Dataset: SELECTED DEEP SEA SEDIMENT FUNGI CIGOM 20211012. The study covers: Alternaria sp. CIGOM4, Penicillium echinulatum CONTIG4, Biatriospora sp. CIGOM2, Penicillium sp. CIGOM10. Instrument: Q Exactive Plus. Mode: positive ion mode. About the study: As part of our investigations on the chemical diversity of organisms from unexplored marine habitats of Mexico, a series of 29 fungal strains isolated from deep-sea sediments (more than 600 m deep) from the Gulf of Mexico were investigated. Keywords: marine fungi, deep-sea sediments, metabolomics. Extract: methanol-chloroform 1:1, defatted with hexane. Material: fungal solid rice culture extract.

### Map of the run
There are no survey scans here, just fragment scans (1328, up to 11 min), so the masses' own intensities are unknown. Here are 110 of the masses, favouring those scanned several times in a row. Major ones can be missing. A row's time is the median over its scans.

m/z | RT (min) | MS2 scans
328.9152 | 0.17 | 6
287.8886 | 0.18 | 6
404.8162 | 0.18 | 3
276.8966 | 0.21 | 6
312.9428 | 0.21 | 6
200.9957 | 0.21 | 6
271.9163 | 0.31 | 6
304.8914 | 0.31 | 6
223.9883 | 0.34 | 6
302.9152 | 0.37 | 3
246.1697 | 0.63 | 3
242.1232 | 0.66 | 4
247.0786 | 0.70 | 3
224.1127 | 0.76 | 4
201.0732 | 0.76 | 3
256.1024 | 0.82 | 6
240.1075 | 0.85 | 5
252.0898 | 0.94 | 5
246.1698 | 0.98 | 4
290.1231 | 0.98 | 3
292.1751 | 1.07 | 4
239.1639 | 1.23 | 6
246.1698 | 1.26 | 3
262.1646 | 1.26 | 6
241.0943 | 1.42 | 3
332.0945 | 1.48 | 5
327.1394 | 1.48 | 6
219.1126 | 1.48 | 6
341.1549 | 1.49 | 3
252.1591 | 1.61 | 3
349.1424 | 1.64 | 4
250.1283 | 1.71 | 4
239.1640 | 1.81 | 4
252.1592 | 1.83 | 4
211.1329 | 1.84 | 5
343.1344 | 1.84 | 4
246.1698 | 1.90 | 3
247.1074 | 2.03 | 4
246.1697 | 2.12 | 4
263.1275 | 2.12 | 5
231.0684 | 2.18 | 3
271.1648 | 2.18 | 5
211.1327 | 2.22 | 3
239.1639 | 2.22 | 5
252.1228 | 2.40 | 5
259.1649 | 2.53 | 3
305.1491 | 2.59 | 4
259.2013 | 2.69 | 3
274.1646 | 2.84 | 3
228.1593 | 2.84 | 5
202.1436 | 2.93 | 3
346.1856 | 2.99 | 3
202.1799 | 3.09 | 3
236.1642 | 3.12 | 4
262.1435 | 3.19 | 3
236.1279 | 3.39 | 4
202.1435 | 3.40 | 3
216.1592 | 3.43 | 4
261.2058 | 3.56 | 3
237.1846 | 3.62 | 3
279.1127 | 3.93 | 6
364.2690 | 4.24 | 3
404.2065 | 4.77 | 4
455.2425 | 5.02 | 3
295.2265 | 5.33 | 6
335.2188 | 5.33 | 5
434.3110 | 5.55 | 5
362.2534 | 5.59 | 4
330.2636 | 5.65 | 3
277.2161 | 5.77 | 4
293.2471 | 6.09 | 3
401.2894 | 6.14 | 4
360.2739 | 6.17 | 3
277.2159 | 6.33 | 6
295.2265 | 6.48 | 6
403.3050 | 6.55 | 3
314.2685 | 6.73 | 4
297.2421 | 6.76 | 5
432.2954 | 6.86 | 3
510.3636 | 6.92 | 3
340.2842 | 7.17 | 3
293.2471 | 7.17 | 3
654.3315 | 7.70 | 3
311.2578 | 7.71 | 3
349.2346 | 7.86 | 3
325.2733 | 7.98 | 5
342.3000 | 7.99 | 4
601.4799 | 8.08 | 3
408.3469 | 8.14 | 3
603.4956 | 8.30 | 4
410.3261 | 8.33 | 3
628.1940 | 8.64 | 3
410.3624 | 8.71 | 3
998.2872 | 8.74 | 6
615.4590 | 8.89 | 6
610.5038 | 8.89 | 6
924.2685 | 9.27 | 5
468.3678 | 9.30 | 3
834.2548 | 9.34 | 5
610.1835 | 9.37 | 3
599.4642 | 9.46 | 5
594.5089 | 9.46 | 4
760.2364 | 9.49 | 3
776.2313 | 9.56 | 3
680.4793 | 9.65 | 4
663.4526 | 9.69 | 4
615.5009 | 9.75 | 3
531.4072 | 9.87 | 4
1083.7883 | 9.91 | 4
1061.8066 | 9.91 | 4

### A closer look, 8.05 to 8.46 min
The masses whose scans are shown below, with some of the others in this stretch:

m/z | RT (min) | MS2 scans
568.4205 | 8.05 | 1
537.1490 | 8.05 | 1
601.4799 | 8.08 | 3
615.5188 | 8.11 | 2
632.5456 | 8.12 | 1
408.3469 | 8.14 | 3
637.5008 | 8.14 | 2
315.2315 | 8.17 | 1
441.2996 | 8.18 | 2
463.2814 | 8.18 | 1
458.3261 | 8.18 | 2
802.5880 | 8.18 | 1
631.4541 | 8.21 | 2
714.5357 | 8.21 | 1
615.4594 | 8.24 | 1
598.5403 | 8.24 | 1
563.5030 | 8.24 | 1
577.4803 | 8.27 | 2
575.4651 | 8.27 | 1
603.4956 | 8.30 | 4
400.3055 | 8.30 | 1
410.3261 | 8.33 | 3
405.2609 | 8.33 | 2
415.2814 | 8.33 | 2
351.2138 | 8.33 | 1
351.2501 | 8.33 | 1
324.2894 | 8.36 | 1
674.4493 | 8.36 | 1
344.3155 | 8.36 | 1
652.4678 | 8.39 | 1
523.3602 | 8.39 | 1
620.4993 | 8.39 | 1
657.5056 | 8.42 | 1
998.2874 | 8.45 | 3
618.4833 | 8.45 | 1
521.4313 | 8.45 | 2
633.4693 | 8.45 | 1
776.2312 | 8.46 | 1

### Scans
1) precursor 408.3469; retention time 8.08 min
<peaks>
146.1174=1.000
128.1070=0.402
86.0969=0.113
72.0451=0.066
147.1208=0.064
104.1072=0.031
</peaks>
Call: Ion C25H46NO3+, likely [M+H]+ of C25H45NO3; structure open. Confidence 0.89. Likely class: Fatty Acyls.
Chance of each structure for C25H45NO3 [M+H]+: CCCCCC=CCC=CCCCCCCCC(=O)OCCCCCNC(C)=O (in silico) (0.11); other (0.89)
Peaks: m/z 72.0451 C3H6NO+; m/z 86.0969 C5H12N+; m/z 128.1070 C7H14NO+; m/z 146.1174 C7H16NO2+

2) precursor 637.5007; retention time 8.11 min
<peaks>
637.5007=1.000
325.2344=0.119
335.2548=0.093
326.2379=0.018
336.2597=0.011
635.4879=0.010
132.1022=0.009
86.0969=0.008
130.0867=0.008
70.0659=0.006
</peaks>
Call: Fragments with one fitting formula: 132.1022 C6H14NO2+, 130.0867 C6H12NO2+, 86.0969 C5H12N+. Formula: undetermined. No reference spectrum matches.

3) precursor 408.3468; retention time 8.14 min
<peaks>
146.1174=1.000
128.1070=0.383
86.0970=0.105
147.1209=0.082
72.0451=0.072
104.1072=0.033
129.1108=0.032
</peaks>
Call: Ion C25H46NO3+, likely [M+H]+ of C25H45NO3; structure open. Confidence 0.89. Likely class: Fatty Acyls.
Chance of each structure for C25H45NO3 [M+H]+: CCCCCC=CCC=CCCCCCCCC(=O)OCCCCCNC(C)=O (in silico) (0.11); other (0.89)
Peaks: m/z 72.0451 C3H6NO+; m/z 86.0970 C5H12N+; m/z 128.1070 C7H14NO+; m/z 146.1174 C7H16NO2+

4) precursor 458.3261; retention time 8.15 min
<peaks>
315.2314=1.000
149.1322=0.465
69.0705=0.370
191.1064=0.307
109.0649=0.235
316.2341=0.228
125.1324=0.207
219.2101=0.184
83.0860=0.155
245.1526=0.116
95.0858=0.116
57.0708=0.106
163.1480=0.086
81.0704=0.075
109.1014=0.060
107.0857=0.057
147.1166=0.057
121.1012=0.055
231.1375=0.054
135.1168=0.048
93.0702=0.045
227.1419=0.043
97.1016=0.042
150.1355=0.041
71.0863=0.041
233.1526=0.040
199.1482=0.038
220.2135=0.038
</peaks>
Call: Tentatively Jiangxienone, CC(C)C(C)C=CC(C)C1CCC2C(=CC(=O)OC3(C)CCC=CC3=O)C(=O)CCC21C (C28H40O4, [M+NH4]+). Confidence 0.57.
Chance of each structure for C28H40O4 [M+NH4]+: Jiangxienone, CC(C)C(C)C=CC(C)C1CCC2C(=CC(=O)OC3(C)CCC=CC3=O)C(=O)CCC21C (0.57); other (0.43)
Peaks: m/z 57.0708 C4H9+; m/z 69.0705 C5H9+; m/z 71.0863 C5H11+; m/z 81.0704 C6H9+; m/z 83.0860 C6H11+; m/z 93.0702 C7H9+; m/z 95.0858 C7H11+; m/z 97.1016 C7H13+; m/z 107.0857 C8H11+; m/z 109.0649 C7H9O+; m/z 109.1014 C8H13+; m/z 125.1324 C9H17+; m/z 147.1166 C11H15+; m/z 149.1322 C11H17+; m/z 163.1480 C12H19+; m/z 191.1064 C12H15O2+; m/z 219.2101 C16H27+; m/z 231.1375 C15H19O2+; m/z 315.2314 C21H31O2+

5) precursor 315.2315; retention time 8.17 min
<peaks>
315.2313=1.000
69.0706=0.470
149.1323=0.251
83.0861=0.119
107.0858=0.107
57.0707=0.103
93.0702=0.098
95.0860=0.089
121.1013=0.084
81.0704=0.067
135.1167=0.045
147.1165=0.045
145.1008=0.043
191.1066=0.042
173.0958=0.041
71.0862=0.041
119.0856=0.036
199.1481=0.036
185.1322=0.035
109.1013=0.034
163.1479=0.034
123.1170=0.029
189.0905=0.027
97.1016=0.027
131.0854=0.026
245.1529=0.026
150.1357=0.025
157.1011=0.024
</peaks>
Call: The ion is C21H31O2+. Confidence 1.00.
Peaks: m/z 57.0707 C4H9+; m/z 69.0706 C5H9+; m/z 71.0862 C5H11+; m/z 81.0704 C6H9+; m/z 83.0861 C6H11+; m/z 93.0702 C7H9+; m/z 95.0860 C7H11+; m/z 97.1016 C7H13+; m/z 107.0858 C8H11+; m/z 109.1013 C8H13+; m/z 119.0856 C9H11+; m/z 123.1170 C9H15+; m/z 131.0854 C10H11+; m/z 145.1008 C11H13+; m/z 147.1165 C11H15+; m/z 149.1323 C11H17+; m/z 157.1011 C12H13+; m/z 163.1479 C12H19+; m/z 173.0958 C12H13O+; m/z 185.1322 C14H17+; m/z 189.0905 C12H13O2+; m/z 191.1066 C12H15O2+; m/z 199.1481 C15H19+; m/z 315.2313 precursor

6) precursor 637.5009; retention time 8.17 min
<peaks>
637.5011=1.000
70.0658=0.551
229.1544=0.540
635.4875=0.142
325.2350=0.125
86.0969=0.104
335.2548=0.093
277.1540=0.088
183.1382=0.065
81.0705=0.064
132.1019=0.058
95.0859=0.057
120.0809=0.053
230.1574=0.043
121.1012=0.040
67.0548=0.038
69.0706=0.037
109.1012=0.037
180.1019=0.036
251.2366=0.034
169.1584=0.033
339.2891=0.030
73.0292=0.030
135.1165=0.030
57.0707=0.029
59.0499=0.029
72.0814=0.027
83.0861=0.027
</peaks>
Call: Fragments with one fitting formula: 132.1019 C6H14NO2+, 120.0809 C8H10N+, 109.1012 C8H13+, 95.0859 C7H11+, 86.0969 C5H12N+, 81.0705 C6H9+, 67.0548 C5H7+. Possible markers: 86.0969 (leucine or isoleucine immonium). Formula: undetermined. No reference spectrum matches.

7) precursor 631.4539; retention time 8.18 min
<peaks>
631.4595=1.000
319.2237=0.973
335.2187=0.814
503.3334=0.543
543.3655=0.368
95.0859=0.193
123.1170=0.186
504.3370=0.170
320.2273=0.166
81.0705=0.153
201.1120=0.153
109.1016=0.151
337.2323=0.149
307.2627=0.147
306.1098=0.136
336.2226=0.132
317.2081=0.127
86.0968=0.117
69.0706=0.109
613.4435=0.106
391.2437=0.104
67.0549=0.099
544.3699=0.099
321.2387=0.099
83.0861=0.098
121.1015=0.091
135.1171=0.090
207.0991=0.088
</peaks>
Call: Fragments with one fitting formula: 123.1170 C9H15+, 109.1016 C8H13+, 95.0859 C7H11+, 86.0968 C5H12N+, 83.0861 C6H11+. Formula: undetermined. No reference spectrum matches.

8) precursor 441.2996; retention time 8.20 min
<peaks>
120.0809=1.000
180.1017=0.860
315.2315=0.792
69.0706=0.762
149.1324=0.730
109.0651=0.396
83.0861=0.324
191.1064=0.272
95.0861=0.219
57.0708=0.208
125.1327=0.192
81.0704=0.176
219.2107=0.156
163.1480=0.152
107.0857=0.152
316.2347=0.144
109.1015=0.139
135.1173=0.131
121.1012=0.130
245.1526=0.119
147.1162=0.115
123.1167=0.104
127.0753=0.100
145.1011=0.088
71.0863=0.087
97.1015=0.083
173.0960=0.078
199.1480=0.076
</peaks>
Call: Comes out with scan 4, and the two masses fit one molecule, C28H40O4, as [M+NH4]+ there and [M+H]+ here. Going by this scan only: Fragments with one fitting formula: 173.0960 C12H13O+, 163.1480 C12H19+, 149.1324 C11H17+, 145.1011 C11H13+, 127.0753 C7H11O2+, 125.1327 C9H17+, 123.1167 C9H15+, 120.0809 C8H10N+, 109.1015 C8H13+, 109.0651 C7H9O+, 107.0857 C8H11+, 97.1015 C7H13+, 95.0861 C7H11+, 83.0861 C6H11+, 81.0704 C6H9+. Possible markers: 120.0809 (phenylalanine immonium). Formula: undetermined. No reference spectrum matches.

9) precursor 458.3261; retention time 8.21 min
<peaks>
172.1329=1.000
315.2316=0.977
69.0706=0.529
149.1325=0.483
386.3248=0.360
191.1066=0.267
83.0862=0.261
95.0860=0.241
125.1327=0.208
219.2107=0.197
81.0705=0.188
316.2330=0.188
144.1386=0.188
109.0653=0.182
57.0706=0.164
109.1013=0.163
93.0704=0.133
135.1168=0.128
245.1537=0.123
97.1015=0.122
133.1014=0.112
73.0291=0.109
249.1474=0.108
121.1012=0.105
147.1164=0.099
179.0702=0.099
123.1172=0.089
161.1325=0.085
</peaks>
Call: The ion is C28H44NO4+. Confidence 0.93.
Peaks: m/z 57.0706 C4H9+; m/z 69.0706 C5H9+; m/z 73.0291 C3H5O2+; m/z 81.0705 C6H9+; m/z 83.0862 C6H11+; m/z 93.0704 C7H9+; m/z 95.0860 C7H11+; m/z 97.1015 C7H13+; m/z 109.0653 C7H9O+; m/z 109.1013 C8H13+; m/z 123.1172 C9H15+; m/z 125.1327 C9H17+; m/z 133.1014 C10H13+; m/z 147.1164 C11H15+; m/z 149.1325 C11H17+; m/z 161.1325 C12H17+; m/z 172.1329 C9H18NO2+; m/z 179.0702 C10H11O3+; m/z 191.1066 C12H15O2+; m/z 219.2107 C16H27+; m/z 245.1537 C16H21O2+; m/z 315.2316 C21H31O2+

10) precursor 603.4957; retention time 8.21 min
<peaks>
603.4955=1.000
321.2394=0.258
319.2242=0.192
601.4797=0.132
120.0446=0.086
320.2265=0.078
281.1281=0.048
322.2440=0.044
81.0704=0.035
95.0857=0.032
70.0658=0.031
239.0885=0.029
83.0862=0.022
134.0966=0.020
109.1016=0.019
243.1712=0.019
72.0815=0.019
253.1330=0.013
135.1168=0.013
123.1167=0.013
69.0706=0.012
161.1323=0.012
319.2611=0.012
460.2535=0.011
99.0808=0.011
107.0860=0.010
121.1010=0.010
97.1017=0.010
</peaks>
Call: Fragments with one fitting formula: 134.0966 C9H12N+, 109.1016 C8H13+, 95.0857 C7H11+, 81.0704 C6H9+. Formula: undetermined. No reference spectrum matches.

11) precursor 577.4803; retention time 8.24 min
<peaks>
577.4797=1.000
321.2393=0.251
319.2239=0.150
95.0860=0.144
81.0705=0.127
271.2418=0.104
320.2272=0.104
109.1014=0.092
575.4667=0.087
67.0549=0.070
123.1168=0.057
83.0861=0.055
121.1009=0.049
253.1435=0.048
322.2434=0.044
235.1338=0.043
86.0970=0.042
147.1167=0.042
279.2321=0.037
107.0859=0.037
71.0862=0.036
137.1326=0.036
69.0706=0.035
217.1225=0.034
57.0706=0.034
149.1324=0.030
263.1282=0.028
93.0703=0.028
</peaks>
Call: Fragments with one fitting formula: 149.1324 C11H17+, 147.1167 C11H15+, 137.1326 C10H17+, 123.1168 C9H15+, 109.1014 C8H13+, 107.0859 C8H11+, 95.0860 C7H11+, 93.0703 C7H9+, 86.0970 C5H12N+, 83.0861 C6H11+. Possible markers: 86.0970 (leucine or isoleucine immonium). Formula: undetermined. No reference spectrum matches.

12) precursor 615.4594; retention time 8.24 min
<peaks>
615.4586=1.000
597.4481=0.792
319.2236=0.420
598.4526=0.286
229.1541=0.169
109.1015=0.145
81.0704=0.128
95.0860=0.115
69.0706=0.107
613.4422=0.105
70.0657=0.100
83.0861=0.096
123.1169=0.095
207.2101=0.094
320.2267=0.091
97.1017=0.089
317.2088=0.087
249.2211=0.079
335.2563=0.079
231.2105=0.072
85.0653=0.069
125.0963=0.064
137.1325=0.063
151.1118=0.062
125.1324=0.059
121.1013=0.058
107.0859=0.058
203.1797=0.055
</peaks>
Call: Fragments with one fitting formula: 151.1118 C10H15O+, 137.1325 C10H17+, 125.1324 C9H17+, 125.0963 C8H13O+, 123.1169 C9H15+, 109.1015 C8H13+, 107.0859 C8H11+, 97.1017 C7H13+, 95.0860 C7H11+, 85.0653 C5H9O+, 83.0861 C6H11+, 81.0704 C6H9+, 70.0657 C4H8N+. Formula: undetermined. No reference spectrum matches.

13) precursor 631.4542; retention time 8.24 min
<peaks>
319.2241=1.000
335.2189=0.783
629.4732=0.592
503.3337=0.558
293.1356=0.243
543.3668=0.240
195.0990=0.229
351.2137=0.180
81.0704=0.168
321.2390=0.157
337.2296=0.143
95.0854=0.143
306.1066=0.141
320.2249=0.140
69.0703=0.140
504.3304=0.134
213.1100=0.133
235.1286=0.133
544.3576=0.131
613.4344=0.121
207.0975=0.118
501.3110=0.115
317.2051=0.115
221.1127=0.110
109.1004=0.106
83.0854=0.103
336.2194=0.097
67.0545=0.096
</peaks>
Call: Ion C36H64NaO7+, likely [M+Na]+ of C36H64O7; structure open. A better scan would help confirm this. Confidence 0.88.
Peaks: m/z 67.0545 C5H7+; m/z 69.0703 C5H9+; m/z 81.0704 C6H9+; m/z 83.0854 C6H11+; m/z 95.0854 C7H11+; m/z 109.1004 C8H13+; m/z 195.0990 C9H16NaO3+; m/z 213.1100 C9H18NaO4+; m/z 293.1356 C14H22NaO5+; m/z 319.2241 C18H32NaO3+; m/z 335.2189 C18H32NaO4+; m/z 351.2137 C18H32NaO5+; m/z 503.3337 C28H48NaO6+; m/z 543.3668 C31H52NaO6+ (loss of C5H12O)

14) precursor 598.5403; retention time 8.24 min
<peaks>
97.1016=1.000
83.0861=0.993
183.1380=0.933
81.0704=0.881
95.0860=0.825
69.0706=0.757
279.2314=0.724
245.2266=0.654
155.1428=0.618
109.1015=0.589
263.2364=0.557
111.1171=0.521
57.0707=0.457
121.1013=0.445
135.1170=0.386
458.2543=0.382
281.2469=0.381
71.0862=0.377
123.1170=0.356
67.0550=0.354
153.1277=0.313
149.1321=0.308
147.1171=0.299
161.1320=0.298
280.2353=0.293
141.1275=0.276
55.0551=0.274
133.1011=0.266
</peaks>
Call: Ion C36H72NO5+, likely [M+NH4]+ of C36H68O5; structure open. Confidence 0.88. Likely class: Fatty Acyls.
Peaks: m/z 55.0551 C4H7+; m/z 57.0707 C4H9+; m/z 67.0550 C5H7+; m/z 69.0706 C5H9+; m/z 71.0862 C5H11+; m/z 81.0704 C6H9+; m/z 83.0861 C6H11+; m/z 95.0860 C7H11+; m/z 97.1016 C7H13+; m/z 109.1015 C8H13+; m/z 111.1171 C8H15+; m/z 123.1170 C9H15+; m/z 133.1011 C10H13+; m/z 141.1275 C9H17O+; m/z 147.1171 C11H15+; m/z 149.1321 C11H17+; m/z 153.1277 C10H17O+; m/z 155.1428 C10H19O+; m/z 161.1320 C12H17+; m/z 183.1380 C11H19O2+; m/z 245.2266 C18H29+; m/z 263.2364 C18H31O+; m/z 279.2314 C18H31O2+

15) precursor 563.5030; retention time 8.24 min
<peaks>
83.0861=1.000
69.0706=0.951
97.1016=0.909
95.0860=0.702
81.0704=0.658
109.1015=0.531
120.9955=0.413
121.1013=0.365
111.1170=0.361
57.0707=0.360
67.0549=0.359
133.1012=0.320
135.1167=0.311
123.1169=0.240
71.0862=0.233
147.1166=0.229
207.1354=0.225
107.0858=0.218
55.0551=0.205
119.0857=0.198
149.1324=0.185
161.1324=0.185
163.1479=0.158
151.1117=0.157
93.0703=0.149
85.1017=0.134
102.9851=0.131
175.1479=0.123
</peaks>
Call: Appears at about the same time as scan 14, and the two masses fit one molecule, C36H68O5, as [M+NH4]+ there and [M+H-H2O]+ here. That would make the ion C36H67O4+.
Peaks: m/z 55.0551 C4H7+; m/z 57.0707 C4H9+; m/z 67.0549 C5H7+; m/z 69.0706 C5H9+; m/z 71.0862 C5H11+; m/z 81.0704 C6H9+; m/z 83.0861 C6H11+; m/z 85.1017 C6H13+; m/z 93.0703 C7H9+; m/z 95.0860 C7H11+; m/z 97.1016 C7H13+; m/z 107.0858 C8H11+; m/z 109.1015 C8H13+; m/z 111.1170 C8H15+; m/z 119.0857 C9H11+; m/z 123.1169 C9H15+; m/z 133.1012 C10H13+; m/z 147.1166 C11H15+; m/z 149.1324 C11H17+; m/z 151.1117 C10H15O+; m/z 161.1324 C12H17+; m/z 163.1479 C12H19+; m/z 175.1479 C13H19+

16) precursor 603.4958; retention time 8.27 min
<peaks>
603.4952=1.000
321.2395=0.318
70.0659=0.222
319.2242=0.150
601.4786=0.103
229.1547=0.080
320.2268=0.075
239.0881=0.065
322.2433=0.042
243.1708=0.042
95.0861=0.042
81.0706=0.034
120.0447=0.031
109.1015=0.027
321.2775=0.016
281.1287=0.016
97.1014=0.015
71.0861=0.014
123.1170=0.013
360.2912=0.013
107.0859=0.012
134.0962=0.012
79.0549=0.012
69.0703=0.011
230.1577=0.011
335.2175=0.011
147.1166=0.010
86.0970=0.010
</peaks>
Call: Comes out with scan 14, and the two masses fit one molecule, C36H68O5, as [M+NH4]+ there and [M+Na]+ here. From this scan alone: Fragments with one fitting formula: 109.1015 C8H13+, 95.0861 C7H11+. Formula: undetermined. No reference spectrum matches.

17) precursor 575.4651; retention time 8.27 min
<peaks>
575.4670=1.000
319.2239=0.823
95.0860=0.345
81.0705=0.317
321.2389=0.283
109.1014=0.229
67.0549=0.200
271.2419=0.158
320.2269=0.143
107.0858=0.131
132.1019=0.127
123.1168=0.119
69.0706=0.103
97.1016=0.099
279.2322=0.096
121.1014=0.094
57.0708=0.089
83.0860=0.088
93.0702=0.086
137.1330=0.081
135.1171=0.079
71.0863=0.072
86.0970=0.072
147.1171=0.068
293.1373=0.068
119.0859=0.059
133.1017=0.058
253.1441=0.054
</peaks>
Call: Best ion formula, uncertain: C36H63O5+. This spectrum alone may not be enough to confirm it. Confidence 0.69.
Peaks: m/z 57.0708 C4H9+; m/z 67.0549 C5H7+; m/z 69.0706 C5H9+; m/z 71.0863 C5H11+; m/z 81.0705 C6H9+; m/z 83.0860 C6H11+; m/z 93.0702 C7H9+; m/z 95.0860 C7H11+; m/z 97.1016 C7H13+; m/z 107.0858 C8H11+; m/z 109.1014 C8H13+; m/z 119.0859 C9H11+; m/z 123.1168 C9H15+; m/z 133.1017 C10H13+; m/z 137.1330 C10H17+; m/z 147.1171 C11H15+; m/z 253.1441 C14H21O4+; m/z 271.2419 C20H31+; m/z 279.2322 C18H31O2+; m/z 575.4670 precursor

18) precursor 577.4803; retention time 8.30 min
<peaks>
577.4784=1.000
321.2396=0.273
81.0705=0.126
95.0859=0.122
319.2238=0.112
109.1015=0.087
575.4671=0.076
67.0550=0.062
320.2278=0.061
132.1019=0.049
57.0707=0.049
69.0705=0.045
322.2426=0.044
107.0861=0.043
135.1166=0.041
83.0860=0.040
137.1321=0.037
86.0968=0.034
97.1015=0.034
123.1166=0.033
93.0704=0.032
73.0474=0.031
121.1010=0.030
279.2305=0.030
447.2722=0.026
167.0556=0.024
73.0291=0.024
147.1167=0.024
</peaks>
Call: Fragments with one fitting formula: 147.1167 C11H15+, 132.1019 C6H14NO2+, 123.1166 C9H15+, 109.1015 C8H13+, 107.0861 C8H11+, 97.1015 C7H13+, 95.0859 C7H11+, 93.0704 C7H9+, 86.0968 C5H12N+, 83.0860 C6H11+. Formula: undetermined. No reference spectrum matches.

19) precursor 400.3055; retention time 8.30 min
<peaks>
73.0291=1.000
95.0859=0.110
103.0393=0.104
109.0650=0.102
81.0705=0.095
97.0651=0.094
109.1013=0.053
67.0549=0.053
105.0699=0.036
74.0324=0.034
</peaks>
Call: Best ion formula, uncertain: C22H42NO5+. Confidence 0.60.
Peaks: m/z 67.0549 C5H7+; m/z 73.0291 C3H5O2+; m/z 81.0705 C6H9+; m/z 95.0859 C7H11+; m/z 97.0651 C6H9O+; m/z 103.0393 C4H7O3+; m/z 109.0650 C7H9O+; m/z 109.1013 C8H13+

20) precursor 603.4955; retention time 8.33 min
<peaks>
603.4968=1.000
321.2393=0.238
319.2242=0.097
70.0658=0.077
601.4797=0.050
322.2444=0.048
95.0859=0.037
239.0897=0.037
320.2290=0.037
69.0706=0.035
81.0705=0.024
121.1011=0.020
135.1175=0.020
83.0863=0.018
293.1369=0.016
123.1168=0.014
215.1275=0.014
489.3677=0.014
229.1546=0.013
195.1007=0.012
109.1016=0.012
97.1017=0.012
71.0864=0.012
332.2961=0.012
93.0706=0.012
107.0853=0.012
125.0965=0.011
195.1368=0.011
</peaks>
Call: Elutes with scan 14, and the two masses fit one molecule, C36H68O5, as [M+NH4]+ there and [M+Na]+ here. From this scan alone: Fragments with one fitting formula: 123.1168 C9H15+, 109.1016 C8H13+, 97.1017 C7H13+, 95.0859 C7H11+, 81.0705 C6H9+. Formula: undetermined. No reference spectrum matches.

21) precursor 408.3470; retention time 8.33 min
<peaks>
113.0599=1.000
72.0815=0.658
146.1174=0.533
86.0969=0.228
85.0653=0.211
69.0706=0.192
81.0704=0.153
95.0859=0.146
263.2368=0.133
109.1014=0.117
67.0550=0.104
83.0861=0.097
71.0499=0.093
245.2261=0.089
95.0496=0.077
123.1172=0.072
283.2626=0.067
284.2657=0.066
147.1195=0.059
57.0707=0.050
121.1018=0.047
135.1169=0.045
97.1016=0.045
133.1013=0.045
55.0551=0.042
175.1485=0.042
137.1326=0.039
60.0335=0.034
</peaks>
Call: Ion C25H46NO3+, likely [M+H]+ of C25H45NO3; structure open. Confidence 0.83.
Peaks: m/z 55.0551 C4H7+; m/z 57.0707 C4H9+; m/z 67.0550 C5H7+; m/z 69.0706 C5H9+; m/z 71.0499 C4H7O+; m/z 72.0815 C4H10N+; m/z 81.0704 C6H9+; m/z 83.0861 C6H11+; m/z 85.0653 C5H9O+; m/z 86.0969 C5H12N+; m/z 95.0496 C6H7O+; m/z 95.0859 C7H11+; m/z 97.1016 C7H13+; m/z 109.1014 C8H13+; m/z 113.0599 C6H9O2+; m/z 123.1172 C9H15+; m/z 133.1013 C10H13+; m/z 146.1174 C7H16NO2+; m/z 175.1485 C13H19+; m/z 245.2261 C18H29+; m/z 263.2368 C18H31O+; m/z 283.2626 C18H35O2+

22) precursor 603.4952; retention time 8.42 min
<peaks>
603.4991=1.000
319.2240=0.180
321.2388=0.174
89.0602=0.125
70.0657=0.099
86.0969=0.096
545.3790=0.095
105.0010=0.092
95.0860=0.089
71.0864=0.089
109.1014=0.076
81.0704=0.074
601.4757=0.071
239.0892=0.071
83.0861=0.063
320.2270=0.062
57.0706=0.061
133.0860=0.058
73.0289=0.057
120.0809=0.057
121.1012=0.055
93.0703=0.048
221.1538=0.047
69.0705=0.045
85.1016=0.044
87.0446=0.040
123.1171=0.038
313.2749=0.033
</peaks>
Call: Appears at about the same time as scan 14, and the two masses fit one molecule, C36H68O5, as [M+NH4]+ there and [M+Na]+ here. Going by this scan only: Fragments with one fitting formula: 133.0860 C6H13O3+, 123.1171 C9H15+, 120.0809 C8H10N+, 109.1014 C8H13+, 95.0860 C7H11+, 93.0703 C7H9+, 89.0602 C4H9O2+, 87.0446 C4H7O2+, 86.0969 C5H12N+, 85.1016 C6H13+, 83.0861 C6H11+, 81.0704 C6H9+, 73.0289 C3H5O2+. Possible markers: 133.0860 (polyethylene glycol unit), 120.0809 (phenylalanine immonium), 89.0602 (polyethylene glycol unit). Formula: undetermined. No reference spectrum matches.

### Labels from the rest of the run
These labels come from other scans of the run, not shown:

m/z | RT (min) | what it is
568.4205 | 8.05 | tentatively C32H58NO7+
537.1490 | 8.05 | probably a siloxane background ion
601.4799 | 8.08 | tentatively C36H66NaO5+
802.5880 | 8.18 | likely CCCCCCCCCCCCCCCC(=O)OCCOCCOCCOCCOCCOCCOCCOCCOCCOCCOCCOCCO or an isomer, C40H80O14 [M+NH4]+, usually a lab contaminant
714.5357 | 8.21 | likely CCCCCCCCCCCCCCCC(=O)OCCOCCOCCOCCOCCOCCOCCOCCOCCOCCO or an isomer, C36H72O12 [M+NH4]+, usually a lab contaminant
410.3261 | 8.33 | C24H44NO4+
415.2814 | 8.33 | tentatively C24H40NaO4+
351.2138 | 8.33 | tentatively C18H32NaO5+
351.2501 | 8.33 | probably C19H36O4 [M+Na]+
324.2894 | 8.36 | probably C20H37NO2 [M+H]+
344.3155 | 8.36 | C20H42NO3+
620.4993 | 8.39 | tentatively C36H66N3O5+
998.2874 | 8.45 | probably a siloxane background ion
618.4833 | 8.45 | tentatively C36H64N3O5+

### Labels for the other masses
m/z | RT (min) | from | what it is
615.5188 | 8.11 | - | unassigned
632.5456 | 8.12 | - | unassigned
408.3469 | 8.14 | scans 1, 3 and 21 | probably C25H45NO3 [M+H]+
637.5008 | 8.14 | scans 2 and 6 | unassigned
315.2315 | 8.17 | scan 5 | C21H31O2+
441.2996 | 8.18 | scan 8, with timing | probably [M+H]+ of the molecule that gives 458.3261 (tentatively Jiangxienone)
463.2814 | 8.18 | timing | probably [M+Na]+ of the molecule that gives 458.3261 (tentatively Jiangxienone)
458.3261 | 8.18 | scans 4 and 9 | tentatively Jiangxienone, C28H40O4 [M+NH4]+
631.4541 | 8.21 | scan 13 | probably C36H64O7 [M+Na]+
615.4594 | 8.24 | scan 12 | unassigned
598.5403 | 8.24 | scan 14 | probably C36H68O5 [M+NH4]+
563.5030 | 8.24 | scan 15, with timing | probably [M+H-H2O]+ of the molecule that gives 598.5403 (C36H68O5)
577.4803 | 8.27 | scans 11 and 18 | unassigned
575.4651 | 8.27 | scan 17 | tentatively C36H63O5+
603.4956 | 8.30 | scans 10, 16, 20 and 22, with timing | probably [M+Na]+ of the molecule that gives 598.5403 (C36H68O5)
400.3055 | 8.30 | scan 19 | tentatively C22H42NO5+
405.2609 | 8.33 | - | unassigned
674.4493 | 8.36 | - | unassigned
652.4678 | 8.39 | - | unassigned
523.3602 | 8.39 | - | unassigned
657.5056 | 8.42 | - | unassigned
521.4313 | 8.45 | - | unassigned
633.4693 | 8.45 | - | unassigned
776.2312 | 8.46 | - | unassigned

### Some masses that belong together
- At 8.18 min, 3 masses probably come from one molecule, tentatively Jiangxienone (C28H40O4): 458.3261 [M+NH4]+, 441.2996 [M+H]+ and 463.2814 [M+Na]+.
- At 8.24 min, 3 masses probably come from one molecule, C36H68O5: 598.5403 [M+NH4]+, 603.4956 [M+Na]+ and 563.5030 [M+H-H2O]+.